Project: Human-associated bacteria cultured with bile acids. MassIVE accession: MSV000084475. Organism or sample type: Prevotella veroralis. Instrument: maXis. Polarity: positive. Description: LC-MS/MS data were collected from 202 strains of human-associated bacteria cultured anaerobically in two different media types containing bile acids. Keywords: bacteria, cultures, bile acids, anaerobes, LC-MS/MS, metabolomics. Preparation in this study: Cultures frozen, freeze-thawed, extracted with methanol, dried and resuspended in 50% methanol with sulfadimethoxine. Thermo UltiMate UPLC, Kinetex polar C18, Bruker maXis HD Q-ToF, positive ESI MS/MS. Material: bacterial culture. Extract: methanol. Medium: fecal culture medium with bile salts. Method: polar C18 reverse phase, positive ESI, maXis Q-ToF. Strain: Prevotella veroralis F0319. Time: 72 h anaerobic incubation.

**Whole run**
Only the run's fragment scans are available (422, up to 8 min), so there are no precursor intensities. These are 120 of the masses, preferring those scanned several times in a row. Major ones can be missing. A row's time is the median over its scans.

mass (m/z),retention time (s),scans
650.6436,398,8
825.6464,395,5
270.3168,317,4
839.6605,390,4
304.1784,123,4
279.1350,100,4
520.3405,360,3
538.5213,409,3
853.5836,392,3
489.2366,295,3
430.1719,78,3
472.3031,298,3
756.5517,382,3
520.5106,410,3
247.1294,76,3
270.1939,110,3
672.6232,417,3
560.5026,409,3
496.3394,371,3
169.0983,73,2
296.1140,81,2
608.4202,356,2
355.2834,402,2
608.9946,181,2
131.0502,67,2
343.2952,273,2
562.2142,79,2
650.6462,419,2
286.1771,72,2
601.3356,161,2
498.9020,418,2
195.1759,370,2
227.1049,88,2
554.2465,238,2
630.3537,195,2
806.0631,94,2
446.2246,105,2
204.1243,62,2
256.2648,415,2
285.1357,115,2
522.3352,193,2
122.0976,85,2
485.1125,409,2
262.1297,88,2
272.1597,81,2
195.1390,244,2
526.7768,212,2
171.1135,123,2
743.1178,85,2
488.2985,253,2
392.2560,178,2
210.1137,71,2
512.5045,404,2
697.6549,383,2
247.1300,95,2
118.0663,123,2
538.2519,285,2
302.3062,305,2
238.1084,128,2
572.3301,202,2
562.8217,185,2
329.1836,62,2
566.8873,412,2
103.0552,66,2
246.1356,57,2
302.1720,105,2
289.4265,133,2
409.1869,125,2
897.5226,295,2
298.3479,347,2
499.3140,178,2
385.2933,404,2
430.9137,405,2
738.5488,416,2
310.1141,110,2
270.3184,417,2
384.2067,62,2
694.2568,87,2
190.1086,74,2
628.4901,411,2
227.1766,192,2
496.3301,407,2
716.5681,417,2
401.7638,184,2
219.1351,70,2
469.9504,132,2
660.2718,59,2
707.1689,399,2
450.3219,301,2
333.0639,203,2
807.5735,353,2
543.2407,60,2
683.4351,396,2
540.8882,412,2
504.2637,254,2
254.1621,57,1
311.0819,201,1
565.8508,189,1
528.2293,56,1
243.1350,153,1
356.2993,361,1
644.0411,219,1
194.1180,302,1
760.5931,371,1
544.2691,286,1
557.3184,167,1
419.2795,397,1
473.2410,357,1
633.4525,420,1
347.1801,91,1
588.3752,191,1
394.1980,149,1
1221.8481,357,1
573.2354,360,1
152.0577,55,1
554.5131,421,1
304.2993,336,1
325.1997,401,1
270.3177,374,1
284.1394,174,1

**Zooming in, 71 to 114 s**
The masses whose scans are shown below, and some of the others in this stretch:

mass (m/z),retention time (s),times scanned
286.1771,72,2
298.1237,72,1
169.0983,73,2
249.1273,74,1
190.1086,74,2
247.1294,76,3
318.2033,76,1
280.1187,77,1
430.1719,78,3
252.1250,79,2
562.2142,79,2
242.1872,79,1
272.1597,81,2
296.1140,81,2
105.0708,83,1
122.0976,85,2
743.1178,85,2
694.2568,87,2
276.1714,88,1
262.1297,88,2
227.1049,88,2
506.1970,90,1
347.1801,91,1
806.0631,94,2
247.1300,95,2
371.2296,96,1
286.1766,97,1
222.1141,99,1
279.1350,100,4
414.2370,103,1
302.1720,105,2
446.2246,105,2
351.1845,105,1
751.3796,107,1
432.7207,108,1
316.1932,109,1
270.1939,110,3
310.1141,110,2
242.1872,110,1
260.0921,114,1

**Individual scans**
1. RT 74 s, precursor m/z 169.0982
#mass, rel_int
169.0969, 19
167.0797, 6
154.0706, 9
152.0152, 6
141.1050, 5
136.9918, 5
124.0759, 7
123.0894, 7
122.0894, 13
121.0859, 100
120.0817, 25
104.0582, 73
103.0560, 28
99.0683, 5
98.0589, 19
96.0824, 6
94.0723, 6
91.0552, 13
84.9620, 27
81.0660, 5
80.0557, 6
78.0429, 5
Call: Tentative composition C8H13N2O2+. Much of the strong signal is not assigned to this ion.

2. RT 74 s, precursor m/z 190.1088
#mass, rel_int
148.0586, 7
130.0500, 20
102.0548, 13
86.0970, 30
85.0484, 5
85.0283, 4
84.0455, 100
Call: Composition C8H16NO4+; not identified further. Likely class: Carboxylic acids and derivatives. A better scan would help confirm this.
Annotated peaks:
  84.0455 = C4H6NO+
  85.0283 = C4H5O2+
  86.0970 = C5H12N+
  102.0548 = C4H8NO2+ loss of C4H8O2
  130.0500 = C5H8NO3+ loss of C3H8O

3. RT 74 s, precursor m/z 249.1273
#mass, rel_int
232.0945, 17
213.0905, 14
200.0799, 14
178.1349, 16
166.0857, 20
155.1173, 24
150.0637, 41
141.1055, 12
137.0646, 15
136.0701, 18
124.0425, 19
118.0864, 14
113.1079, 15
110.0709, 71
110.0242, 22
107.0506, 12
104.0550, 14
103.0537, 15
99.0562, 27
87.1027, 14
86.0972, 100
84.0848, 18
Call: Tentative composition C10H21N2O3S+. A better scan would help confirm this.

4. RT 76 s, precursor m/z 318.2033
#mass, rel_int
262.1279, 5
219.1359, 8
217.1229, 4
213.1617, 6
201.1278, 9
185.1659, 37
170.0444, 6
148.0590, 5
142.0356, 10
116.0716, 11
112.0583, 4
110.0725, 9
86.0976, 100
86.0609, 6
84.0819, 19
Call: C14H28N3O5+; most likely C14H27N3O5 as [M+H]+. No structure assigned.
Annotated peaks:
  84.0819 = C5H10N+
  86.0609 = C4H8NO+
  86.0976 = C5H12N+
  110.0725 = C5H8N3+
  116.0716 = C5H10NO2+
  185.1659 = C10H21N2O+
  213.1617 = C11H21N2O2+
  219.1359 = C9H19N2O4+ loss of C5H9NO
Structure candidates for C14H27N3O5 [M+H]+, most likely first:
  Ile-Val-Ser, CCC(C)C(N)C(=O)NC(C(=O)NC(CO)C(=O)O)C(C)C 15%
  Val-Leu-Ser, CC(C)CC(NC(=O)C(N)C(C)C)C(=O)NC(CO)C(=O)O 13%
  Leu-Val-Ser, CC(C)CC(N)C(=O)NC(C(=O)NC(CO)C(=O)O)C(C)C 11%
  Val-Ile-Ser, CCC(C)C(NC(=O)C(N)C(C)C)C(=O)NC(CO)C(=O)O 11%
  other 50%

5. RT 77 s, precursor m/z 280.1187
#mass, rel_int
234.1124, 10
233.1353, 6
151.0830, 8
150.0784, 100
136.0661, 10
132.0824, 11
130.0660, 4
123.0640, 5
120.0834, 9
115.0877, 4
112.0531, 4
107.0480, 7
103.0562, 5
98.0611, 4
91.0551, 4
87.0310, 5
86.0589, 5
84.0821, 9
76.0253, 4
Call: C14H18NO5+; most likely C14H17NO5 as [M+H]+. No structure assigned. A better scan would help confirm this.
Annotated peaks:
  84.0821 = C5H10N+
  91.0551 = C7H7+
  98.0611 = C5H8NO+
  103.0562 = C8H7+
  130.0660 = C9H8N+
  132.0824 = C9H10N+
  150.0784 = C5H12NO4+
  234.1124 = C13H16NO3+ loss of CH2O2
Structure candidates for C14H17NO5 [M+H]+, most likely first:
  5-[[(1S)-1-carboxy-2-phenylethyl]amino]-5-oxopentanoic acid, O=C(O)CCCC(=O)NC(Cc1ccccc1)C(=O)O 27%
  O=C(O)C(Cc1ccccc1)N1CC(O)CC1C(=O)O (in silico) 9%
  2-(1,4-dioxane-2-carbonylamino)-3-phenylpropanoic acid, O=C(O)C(Cc1ccccc1)NC(=O)C1COCCO1 3%
  other 61%

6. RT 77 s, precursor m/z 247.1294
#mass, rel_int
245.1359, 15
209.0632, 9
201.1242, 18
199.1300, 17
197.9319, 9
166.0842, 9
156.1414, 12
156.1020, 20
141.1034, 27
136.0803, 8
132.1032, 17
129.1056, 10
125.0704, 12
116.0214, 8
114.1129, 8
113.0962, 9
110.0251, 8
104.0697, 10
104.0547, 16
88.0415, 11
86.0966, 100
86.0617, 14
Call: Tentative composition C10H19N2O5+. Likely class: Carboxylic acids and derivatives.
Annotated peaks:
  86.0617 = C4H8NO+
  86.0966 = C5H12N+
  88.0415 = C3H6NO2+
  110.0251 = C5H4NO2+
  113.0962 = C7H13O+
  132.1032 = C6H14NO2+
  141.1034 = C7H13N2O+
  156.1020 = C8H14NO2+ loss of C2H5NO3
  201.1242 = C9H17N2O3+ loss of CH2O2
Structure candidates for C10H18N2O5 [M+H]+, most likely first:
  aspartylleucine, CC(C)CC(NC(=O)C(N)CC(=O)O)C(=O)O 15%
  Asp-Ile, CCC(C)C(NC(=O)C(N)CC(=O)O)C(=O)O 10%
  Leu-Asp, CC(C)CC(N)C(=O)NC(CC(=O)O)C(=O)O 6%
  2-[(2-amino-3-carboxypropanoyl)amino]hexanoic acid, CCCCC(NC(=O)C(N)CC(=O)O)C(=O)O 4%
  beta-Aspartylleucine, CC(C)CC(NC(=O)CC(N)C(=O)O)C(=O)O 4%
  other 61%

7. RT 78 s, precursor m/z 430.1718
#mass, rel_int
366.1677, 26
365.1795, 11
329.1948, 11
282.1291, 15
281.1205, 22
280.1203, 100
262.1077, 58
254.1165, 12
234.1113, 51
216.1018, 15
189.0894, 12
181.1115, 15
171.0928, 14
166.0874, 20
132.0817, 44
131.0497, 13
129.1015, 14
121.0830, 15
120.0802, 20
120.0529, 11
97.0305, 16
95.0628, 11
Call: C19H28NO10+; most likely C19H27NO10 as [M+H]+. No structure assigned. A better scan would help confirm this.
Annotated peaks:
  97.0305 = C5H5O2+
  131.0497 = C9H7O+
  132.0817 = C9H10N+
  166.0874 = C9H12NO2+
  262.1077 = C14H16NO4+
  280.1203 = C14H18NO5+
  281.1205 = C18H17O3+

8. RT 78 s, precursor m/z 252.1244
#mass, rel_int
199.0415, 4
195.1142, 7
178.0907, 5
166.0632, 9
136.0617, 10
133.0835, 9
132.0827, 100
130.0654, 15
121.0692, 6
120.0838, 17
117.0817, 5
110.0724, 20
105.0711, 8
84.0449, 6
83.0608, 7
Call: Tentative composition C13H18NO4+.
Annotated peaks:
  84.0449 = C4H6NO+
  105.0711 = C8H9+
  130.0654 = C9H8N+
  132.0827 = C9H10N+
  136.0617 = C4H10NO4+

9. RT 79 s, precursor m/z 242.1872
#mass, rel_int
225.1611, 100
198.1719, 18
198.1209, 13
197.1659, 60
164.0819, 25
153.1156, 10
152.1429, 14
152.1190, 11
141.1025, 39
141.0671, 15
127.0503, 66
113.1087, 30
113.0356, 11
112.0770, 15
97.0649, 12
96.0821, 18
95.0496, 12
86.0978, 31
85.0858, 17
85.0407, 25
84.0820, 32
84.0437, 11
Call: Tentative composition C12H24N3O2+. A better scan would help confirm this.
Annotated peaks:
  84.0437 = C4H6NO+
  84.0820 = C5H10N+
  85.0407 = C3H5N2O+
  86.0978 = C5H12N+
  95.0496 = C6H7O+
  96.0821 = C6H10N+
  97.0649 = C6H9O+
  112.0770 = C6H10NO+
  113.0356 = C4H5N2O2+
  113.1087 = C6H13N2+
  127.0503 = C5H7N2O2+
  141.0671 = C6H9N2O2+
  141.1025 = C7H13N2O+
  152.1190 = C8H14N3+ loss of C4H10O2
  197.1659 = C11H21N2O+ loss of CH3NO
  225.1611 = C12H21N2O2+ loss of NH3
Structure candidates, most likely first:
  H-Lys-Leu-OH, CC(C)CC(NC(=O)C(N)CCCCN)C(=O)O as [M+H-H2O]+ 28%
  3-(4-aminobutyl)-6-(2-methylpropyl)piperazine-2,5-dione, CC(C)CC1NC(=O)C(CCCCN)NC1=O as [M+H]+ 5%
  other 67%

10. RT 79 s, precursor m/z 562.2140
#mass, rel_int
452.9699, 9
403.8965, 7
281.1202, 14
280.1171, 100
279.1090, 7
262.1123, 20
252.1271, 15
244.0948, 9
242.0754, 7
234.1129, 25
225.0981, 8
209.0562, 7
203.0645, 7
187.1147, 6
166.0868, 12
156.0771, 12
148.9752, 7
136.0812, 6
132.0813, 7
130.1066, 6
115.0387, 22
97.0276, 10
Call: Tentative composition C24H36NO14+. A better scan would help confirm this.
Annotated peaks:
  115.0387 = C5H7O3+
  132.0813 = C9H10N+
  166.0868 = C9H12NO2+
  187.1147 = C13H15O+
  225.0981 = C8H17O7+
  234.1129 = C13H16NO3+
  252.1271 = C13H18NO4+
  279.1090 = C11H19O8+

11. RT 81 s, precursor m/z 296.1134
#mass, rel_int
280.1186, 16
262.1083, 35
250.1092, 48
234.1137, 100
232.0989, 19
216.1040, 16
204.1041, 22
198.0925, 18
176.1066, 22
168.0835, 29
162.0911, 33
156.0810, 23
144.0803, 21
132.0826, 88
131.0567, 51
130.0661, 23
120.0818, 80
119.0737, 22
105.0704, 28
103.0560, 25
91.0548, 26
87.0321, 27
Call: [M+H]+ of C14H17NO6; a weak lead is 2-[[(1R)-1-carboxy-2-phenylethyl]amino]pentanedioic acid, O=C(O)CCC(NC(Cc1ccccc1)C(=O)O)C(=O)O or something close to it. Likely class: Carboxylic acids and derivatives.
Annotated peaks:
  91.0548 = C7H7+
  103.0560 = C8H7+
  105.0704 = C8H9+
  120.0818 = C8H10N+
  130.0661 = C9H8N+
  132.0826 = C9H10N+
  156.0810 = C11H10N+
  168.0835 = C12H10N+
  198.0925 = C13H12NO+
  204.1041 = C12H14NO2+ loss of C2H4O4
  216.1040 = C13H14NO2+ loss of CH4O4
  232.0989 = C13H14NO3+ loss of CH2O2 + H2O
  234.1137 = C13H16NO3+ loss of CH2O3
  250.1092 = C13H16NO4+ loss of CH2O2
Structure candidates for C14H17NO6 [M+H]+, most likely first:
  2-[[(1R)-1-carboxy-2-phenylethyl]amino]pentanedioic acid, O=C(O)CCC(NC(Cc1ccccc1)C(=O)O)C(=O)O 20%
  other 80%

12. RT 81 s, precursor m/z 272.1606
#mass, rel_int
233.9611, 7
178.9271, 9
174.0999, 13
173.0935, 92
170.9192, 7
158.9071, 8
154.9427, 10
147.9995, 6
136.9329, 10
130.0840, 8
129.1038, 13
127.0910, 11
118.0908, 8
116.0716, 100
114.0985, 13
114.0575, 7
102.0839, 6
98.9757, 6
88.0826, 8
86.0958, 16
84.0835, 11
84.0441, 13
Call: [M+H]+ of C12H21N3O4; a weak lead is Val-Gly-Pro, CC(C)C(N)C(=O)NCC(=O)N1CCCC1C(=O)O or something close to it.
Annotated peaks:
  84.0441 = C4H6NO+
  86.0958 = C5H12N+
  116.0716 = C5H10NO2+
  129.1038 = C6H13N2O+
  173.0935 = C7H13N2O3+ loss of C5H9NO
Structure candidates for C12H21N3O4 [M+H]+, most likely first:
  Val-Gly-Pro, CC(C)C(N)C(=O)NCC(=O)N1CCCC1C(=O)O 40%
  CC(C)(C)NC(=O)NCC(=O)N1CCCC1C(=O)O 4%
  other 56%

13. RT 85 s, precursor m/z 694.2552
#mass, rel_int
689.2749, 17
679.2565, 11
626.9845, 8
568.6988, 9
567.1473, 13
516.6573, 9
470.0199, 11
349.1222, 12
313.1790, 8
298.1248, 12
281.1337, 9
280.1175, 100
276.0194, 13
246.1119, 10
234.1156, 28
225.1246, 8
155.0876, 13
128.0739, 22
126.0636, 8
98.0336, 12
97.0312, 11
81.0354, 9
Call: Tentative composition C29H44NO18+. A better scan would help confirm this.
Annotated peaks:
  81.0354 = C5H5O+
  155.0876 = C12H11+
  234.1156 = C13H16NO3+
  281.1337 = C22H17+
  298.1248 = C21H16NO+
  349.1222 = C25H17O2+

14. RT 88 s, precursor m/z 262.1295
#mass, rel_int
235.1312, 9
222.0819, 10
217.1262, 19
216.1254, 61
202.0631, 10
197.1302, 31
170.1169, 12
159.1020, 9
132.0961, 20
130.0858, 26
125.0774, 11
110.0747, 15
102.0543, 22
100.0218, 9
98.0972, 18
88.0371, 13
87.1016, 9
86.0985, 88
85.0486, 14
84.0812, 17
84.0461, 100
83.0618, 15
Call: Composition C11H20NO6+; not identified further. Likely class: Carboxylic acids and derivatives. A better scan would help confirm this.
Annotated peaks:
  84.0461 = C4H6NO+
  84.0812 = C5H10N+
  86.0985 = C5H12N+
  98.0972 = C6H12N+
  102.0543 = C4H8NO2+
  130.0858 = C6H12NO2+
  159.1020 = C8H15O3+
  216.1254 = C10H18NO4+ loss of CH2O2

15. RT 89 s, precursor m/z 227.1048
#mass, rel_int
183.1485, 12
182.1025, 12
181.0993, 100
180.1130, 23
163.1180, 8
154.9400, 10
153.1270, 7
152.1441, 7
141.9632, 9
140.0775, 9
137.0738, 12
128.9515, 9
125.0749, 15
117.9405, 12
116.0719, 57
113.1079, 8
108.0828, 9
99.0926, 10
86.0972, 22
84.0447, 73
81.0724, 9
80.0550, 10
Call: C10H15N2O4+; most likely C10H14N2O4 as [M+H]+. No structure assigned. Likely class: Carboxylic acids and derivatives.
Annotated peaks:
  84.0447 = C4H6NO+
  86.0972 = C5H12N+
  99.0926 = C5H11N2+
  108.0828 = C7H10N+
  113.1079 = C6H13N2+
  116.0719 = C5H10NO2+
  181.0993 = C9H13N2O2+ loss of CH2O2

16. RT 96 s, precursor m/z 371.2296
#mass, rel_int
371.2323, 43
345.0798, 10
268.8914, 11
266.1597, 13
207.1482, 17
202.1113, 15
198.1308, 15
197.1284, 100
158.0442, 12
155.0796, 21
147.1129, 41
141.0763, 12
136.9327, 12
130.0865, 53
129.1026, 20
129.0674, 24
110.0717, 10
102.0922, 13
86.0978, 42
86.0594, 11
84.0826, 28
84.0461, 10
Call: Composition C17H31N4O5+; not identified further. A better scan would help confirm this.
Annotated peaks:
  84.0461 = C4H6NO+
  84.0826 = C5H10N+
  86.0978 = C5H12N+
  102.0922 = C5H12NO+
  110.0717 = C5H8N3+
  129.0674 = C5H9N2O2+
  129.1026 = C6H13N2O+
  130.0865 = C6H12NO2+
  147.1129 = C6H15N2O2+
  197.1284 = C10H17N2O2+
  371.2323 = C17H31N4O5+ (precursor)

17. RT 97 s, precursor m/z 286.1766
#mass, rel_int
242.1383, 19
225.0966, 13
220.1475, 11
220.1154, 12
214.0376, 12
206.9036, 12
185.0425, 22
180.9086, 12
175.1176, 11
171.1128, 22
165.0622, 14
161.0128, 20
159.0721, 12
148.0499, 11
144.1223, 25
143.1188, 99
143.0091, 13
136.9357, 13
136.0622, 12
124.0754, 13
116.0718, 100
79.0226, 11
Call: C13H24N3O4+; most likely C13H23N3O4 as [M+H]+. No structure assigned.
Annotated peaks:
  116.0718 = C5H10NO2+
  124.0754 = C7H10NO+
  136.0622 = C4H10NO4+
  143.0091 = C4H3N2O4+
  143.1188 = C7H15N2O+
  171.1128 = C8H15N2O2+
  220.1475 = C12H18N3O+
Structure candidates for C13H23N3O4 [M+H]+, most likely first:
  Val-Ala-Pro, CC(NC(=O)C(N)C(C)C)C(=O)N1CCCC1C(=O)O 15%
  Gly-Leu-Pro, CC(C)CC(NC(=O)CN)C(=O)N1CCCC1C(=O)O 14%
  Gly-Ile-Pro, CCC(C)C(NC(=O)CN)C(=O)N1CCCC1C(=O)O 12%
  Ala-Val-Pro, CC(N)C(=O)NC(C(=O)N1CCCC1C(=O)O)C(C)C 10%
  other 49%

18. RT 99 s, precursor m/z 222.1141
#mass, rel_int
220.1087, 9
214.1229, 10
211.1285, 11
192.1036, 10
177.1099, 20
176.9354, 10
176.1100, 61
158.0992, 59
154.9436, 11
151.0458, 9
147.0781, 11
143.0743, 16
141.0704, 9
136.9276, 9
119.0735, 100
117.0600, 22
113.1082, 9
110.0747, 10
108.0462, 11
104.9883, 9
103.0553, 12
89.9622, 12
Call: C12H16NO3+; most likely C12H15NO3 as [M+H]+. No structure assigned.
Annotated peaks:
  103.0553 = C8H7+
  108.0462 = C6H6NO+
  141.0704 = C11H9+
  158.0992 = C11H12N+ loss of CH2O2 + H2O
  176.1100 = C11H14NO+ loss of CH2O2
  192.1036 = C11H14NO2+ loss of CH2O

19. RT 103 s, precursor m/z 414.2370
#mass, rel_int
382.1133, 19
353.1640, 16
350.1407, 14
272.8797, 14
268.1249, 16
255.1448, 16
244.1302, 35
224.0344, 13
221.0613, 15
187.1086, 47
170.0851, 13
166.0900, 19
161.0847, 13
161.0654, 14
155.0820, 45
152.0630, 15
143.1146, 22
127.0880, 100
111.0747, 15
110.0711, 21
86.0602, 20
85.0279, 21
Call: Tentative composition C18H32N5O6+. A better scan would help confirm this.
Annotated peaks:
  86.0602 = C4H8NO+
  110.0711 = C5H8N3+
  127.0880 = C6H11N2O+
  155.0820 = C7H11N2O2+
  187.1086 = C8H15N2O3+
  221.0613 = C15H9O2+
  244.1302 = C10H18N3O4+
  268.1249 = C7H18N5O6+

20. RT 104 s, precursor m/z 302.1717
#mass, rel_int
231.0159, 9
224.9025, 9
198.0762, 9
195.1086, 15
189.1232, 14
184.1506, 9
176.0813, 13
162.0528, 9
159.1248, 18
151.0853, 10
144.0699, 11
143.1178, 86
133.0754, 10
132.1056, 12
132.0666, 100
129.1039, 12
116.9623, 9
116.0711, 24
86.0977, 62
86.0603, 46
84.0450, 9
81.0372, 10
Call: Tentative composition C13H24N3O5+.
Annotated peaks:
  84.0450 = C4H6NO+
  86.0603 = C4H8NO+
  86.0977 = C5H12N+
  116.0711 = C5H10NO2+
  129.1039 = C6H13N2O+
  132.0666 = C5H10NO3+
  143.1178 = C7H15N2O+
  162.0528 = C4H8N3O4+
  189.1232 = C8H17N2O3+
  198.0762 = C9H12NO4+
Structure candidates for C13H23N3O5 [M+H]+, most likely first:
  CC(C)CC(NC(=O)CN)C(=O)N1CC(O)CC1C(=O)O 15%
  other 85%

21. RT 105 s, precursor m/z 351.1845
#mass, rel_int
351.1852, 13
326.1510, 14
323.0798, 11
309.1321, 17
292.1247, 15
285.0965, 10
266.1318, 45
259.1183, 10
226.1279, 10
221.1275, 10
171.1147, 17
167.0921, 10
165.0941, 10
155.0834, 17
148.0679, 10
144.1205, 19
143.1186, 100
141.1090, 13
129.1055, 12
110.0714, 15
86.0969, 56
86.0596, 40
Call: Tentative composition C19H28ClN2O2+. A better scan would help confirm this.
Annotated peaks:
  86.0596 = C4H8NO+
  86.0969 = C5H12N+
  143.1186 = C7H15N2O+
  155.0834 = C7H11N2O2+
  171.1147 = C8H15N2O2+
  266.1318 = C15H21ClNO+ loss of C4H7NO
  351.1852 = C19H28ClN2O2+ (precursor)

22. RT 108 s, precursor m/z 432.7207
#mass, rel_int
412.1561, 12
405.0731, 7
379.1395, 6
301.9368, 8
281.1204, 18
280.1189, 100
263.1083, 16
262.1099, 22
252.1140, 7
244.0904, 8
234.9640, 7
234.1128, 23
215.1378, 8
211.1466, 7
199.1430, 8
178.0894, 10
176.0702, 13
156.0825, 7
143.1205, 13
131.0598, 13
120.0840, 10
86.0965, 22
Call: Fragments with one fitting formula: 156.0825 C11H10N+, 143.1205 C7H15N2O+, 86.0965 C5H12N+. Possible markers: 86.0965 (leucine or isoleucine immonium).

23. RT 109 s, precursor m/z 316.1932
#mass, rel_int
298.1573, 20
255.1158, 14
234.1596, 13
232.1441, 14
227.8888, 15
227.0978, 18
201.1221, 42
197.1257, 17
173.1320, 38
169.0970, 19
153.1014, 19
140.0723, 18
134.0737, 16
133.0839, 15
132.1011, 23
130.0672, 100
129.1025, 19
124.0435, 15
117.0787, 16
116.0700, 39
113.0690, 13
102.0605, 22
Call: Fragments with one fitting formula: 130.0672 C9H8N+. Possible markers: 130.0672 (indole methylene).

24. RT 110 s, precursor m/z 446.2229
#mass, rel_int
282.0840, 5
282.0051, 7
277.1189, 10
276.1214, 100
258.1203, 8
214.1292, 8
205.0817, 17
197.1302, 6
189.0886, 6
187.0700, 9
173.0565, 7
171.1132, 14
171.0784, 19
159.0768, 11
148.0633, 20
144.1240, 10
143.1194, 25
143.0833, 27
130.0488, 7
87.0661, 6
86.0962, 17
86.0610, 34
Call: C18H32N5O8+; most likely C18H31N5O8 as [M+H]+. No structure assigned.
Annotated peaks:
  86.0610 = C4H8NO+
  86.0962 = C5H12N+
  143.0833 = C6H11N2O2+
  143.1194 = C7H15N2O+
  148.0633 = C6H6N5+
  159.0768 = C6H11N2O3+
  171.0784 = C7H11N2O3+
  171.1132 = C8H15N2O2+
  173.0565 = C6H9N2O4+
  189.0886 = C7H13N2O4+
  197.1302 = C10H17N2O2+
  276.1214 = C10H18N3O6+

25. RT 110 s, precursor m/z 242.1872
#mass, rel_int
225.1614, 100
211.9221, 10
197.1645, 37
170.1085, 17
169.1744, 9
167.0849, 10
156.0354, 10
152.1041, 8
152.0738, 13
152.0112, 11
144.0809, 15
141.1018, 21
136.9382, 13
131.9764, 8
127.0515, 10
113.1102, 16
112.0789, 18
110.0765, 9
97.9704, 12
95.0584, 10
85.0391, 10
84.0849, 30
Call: Tentative composition C12H24N3O2+. A better scan would help confirm this.

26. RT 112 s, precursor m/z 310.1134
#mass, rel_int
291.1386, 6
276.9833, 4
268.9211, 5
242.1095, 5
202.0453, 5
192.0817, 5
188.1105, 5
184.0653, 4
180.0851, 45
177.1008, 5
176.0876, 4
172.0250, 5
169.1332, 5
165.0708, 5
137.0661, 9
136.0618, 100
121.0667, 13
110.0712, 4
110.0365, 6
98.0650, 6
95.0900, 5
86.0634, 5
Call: C12H16N5O5+; most likely C12H15N5O5 as [M+H]+. No structure assigned. A better scan would help confirm this.
Annotated peaks:
  110.0365 = C4H4N3O+
  110.0712 = C5H8N3+
  121.0667 = C8H9O+
  172.0250 = C6H6NO5+
Structure candidates for C12H15N5O5 [M+H]+, most likely first:
  CCOC(=O)C1OC(n2cnc3c(N)ncnc32)C(O)C1O 13%
  CC(=O)OCC1OC(n2cnc3c(N)ncnc32)C(O)C1O 11%
  CC(=O)OC1C(O)C(CO)OC1n1cnc2c(N)ncnc21 4%
  other 72%

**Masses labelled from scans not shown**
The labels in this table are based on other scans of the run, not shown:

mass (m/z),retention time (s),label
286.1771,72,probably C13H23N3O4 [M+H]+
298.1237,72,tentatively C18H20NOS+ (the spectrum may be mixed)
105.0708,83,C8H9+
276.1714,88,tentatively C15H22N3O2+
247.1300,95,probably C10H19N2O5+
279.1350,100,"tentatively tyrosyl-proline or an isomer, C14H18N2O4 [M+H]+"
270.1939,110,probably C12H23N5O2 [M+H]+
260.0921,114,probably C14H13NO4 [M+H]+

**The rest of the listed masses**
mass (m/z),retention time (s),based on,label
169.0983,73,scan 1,tentatively C8H13N2O2+ (the spectrum may be mixed)
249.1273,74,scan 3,tentatively C10H21N2O3S+
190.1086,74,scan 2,probably C8H16NO4+
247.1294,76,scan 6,tentatively C10H19N2O5+
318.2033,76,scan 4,probably C14H27N3O5 [M+H]+
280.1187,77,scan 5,probably C14H17NO5 [M+H]+
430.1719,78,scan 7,probably C19H27NO10 [M+H]+
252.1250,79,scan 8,tentatively C13H18NO4+
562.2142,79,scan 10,tentatively C24H36NO14+
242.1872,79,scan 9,tentatively C12H24N3O2+
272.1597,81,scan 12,"tentatively Val-Gly-Pro or an isomer, C12H21N3O4 [M+H]+"
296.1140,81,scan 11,"tentatively 2-[[(1R)-1-carboxy-2-phenylethyl]amino]pentanedioic acid or an isomer, C14H17NO6 [M+H]+"
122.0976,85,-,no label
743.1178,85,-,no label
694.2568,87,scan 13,tentatively C29H44NO18+
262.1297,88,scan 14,probably C11H20NO6+
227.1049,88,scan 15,probably C10H14N2O4 [M+H]+
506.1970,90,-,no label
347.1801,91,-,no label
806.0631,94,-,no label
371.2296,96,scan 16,probably C17H31N4O5+
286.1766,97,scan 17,probably C13H23N3O4 [M+H]+
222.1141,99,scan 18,probably C12H15NO3 [M+H]+
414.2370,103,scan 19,tentatively C18H32N5O6+
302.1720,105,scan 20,tentatively C13H24N3O5+
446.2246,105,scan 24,probably C18H31N5O8 [M+H]+
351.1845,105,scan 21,tentatively C19H28ClN2O2+
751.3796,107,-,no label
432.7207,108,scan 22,no label
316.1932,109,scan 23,no label
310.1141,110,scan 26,probably C12H15N5O5 [M+H]+
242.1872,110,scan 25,tentatively C12H24N3O2+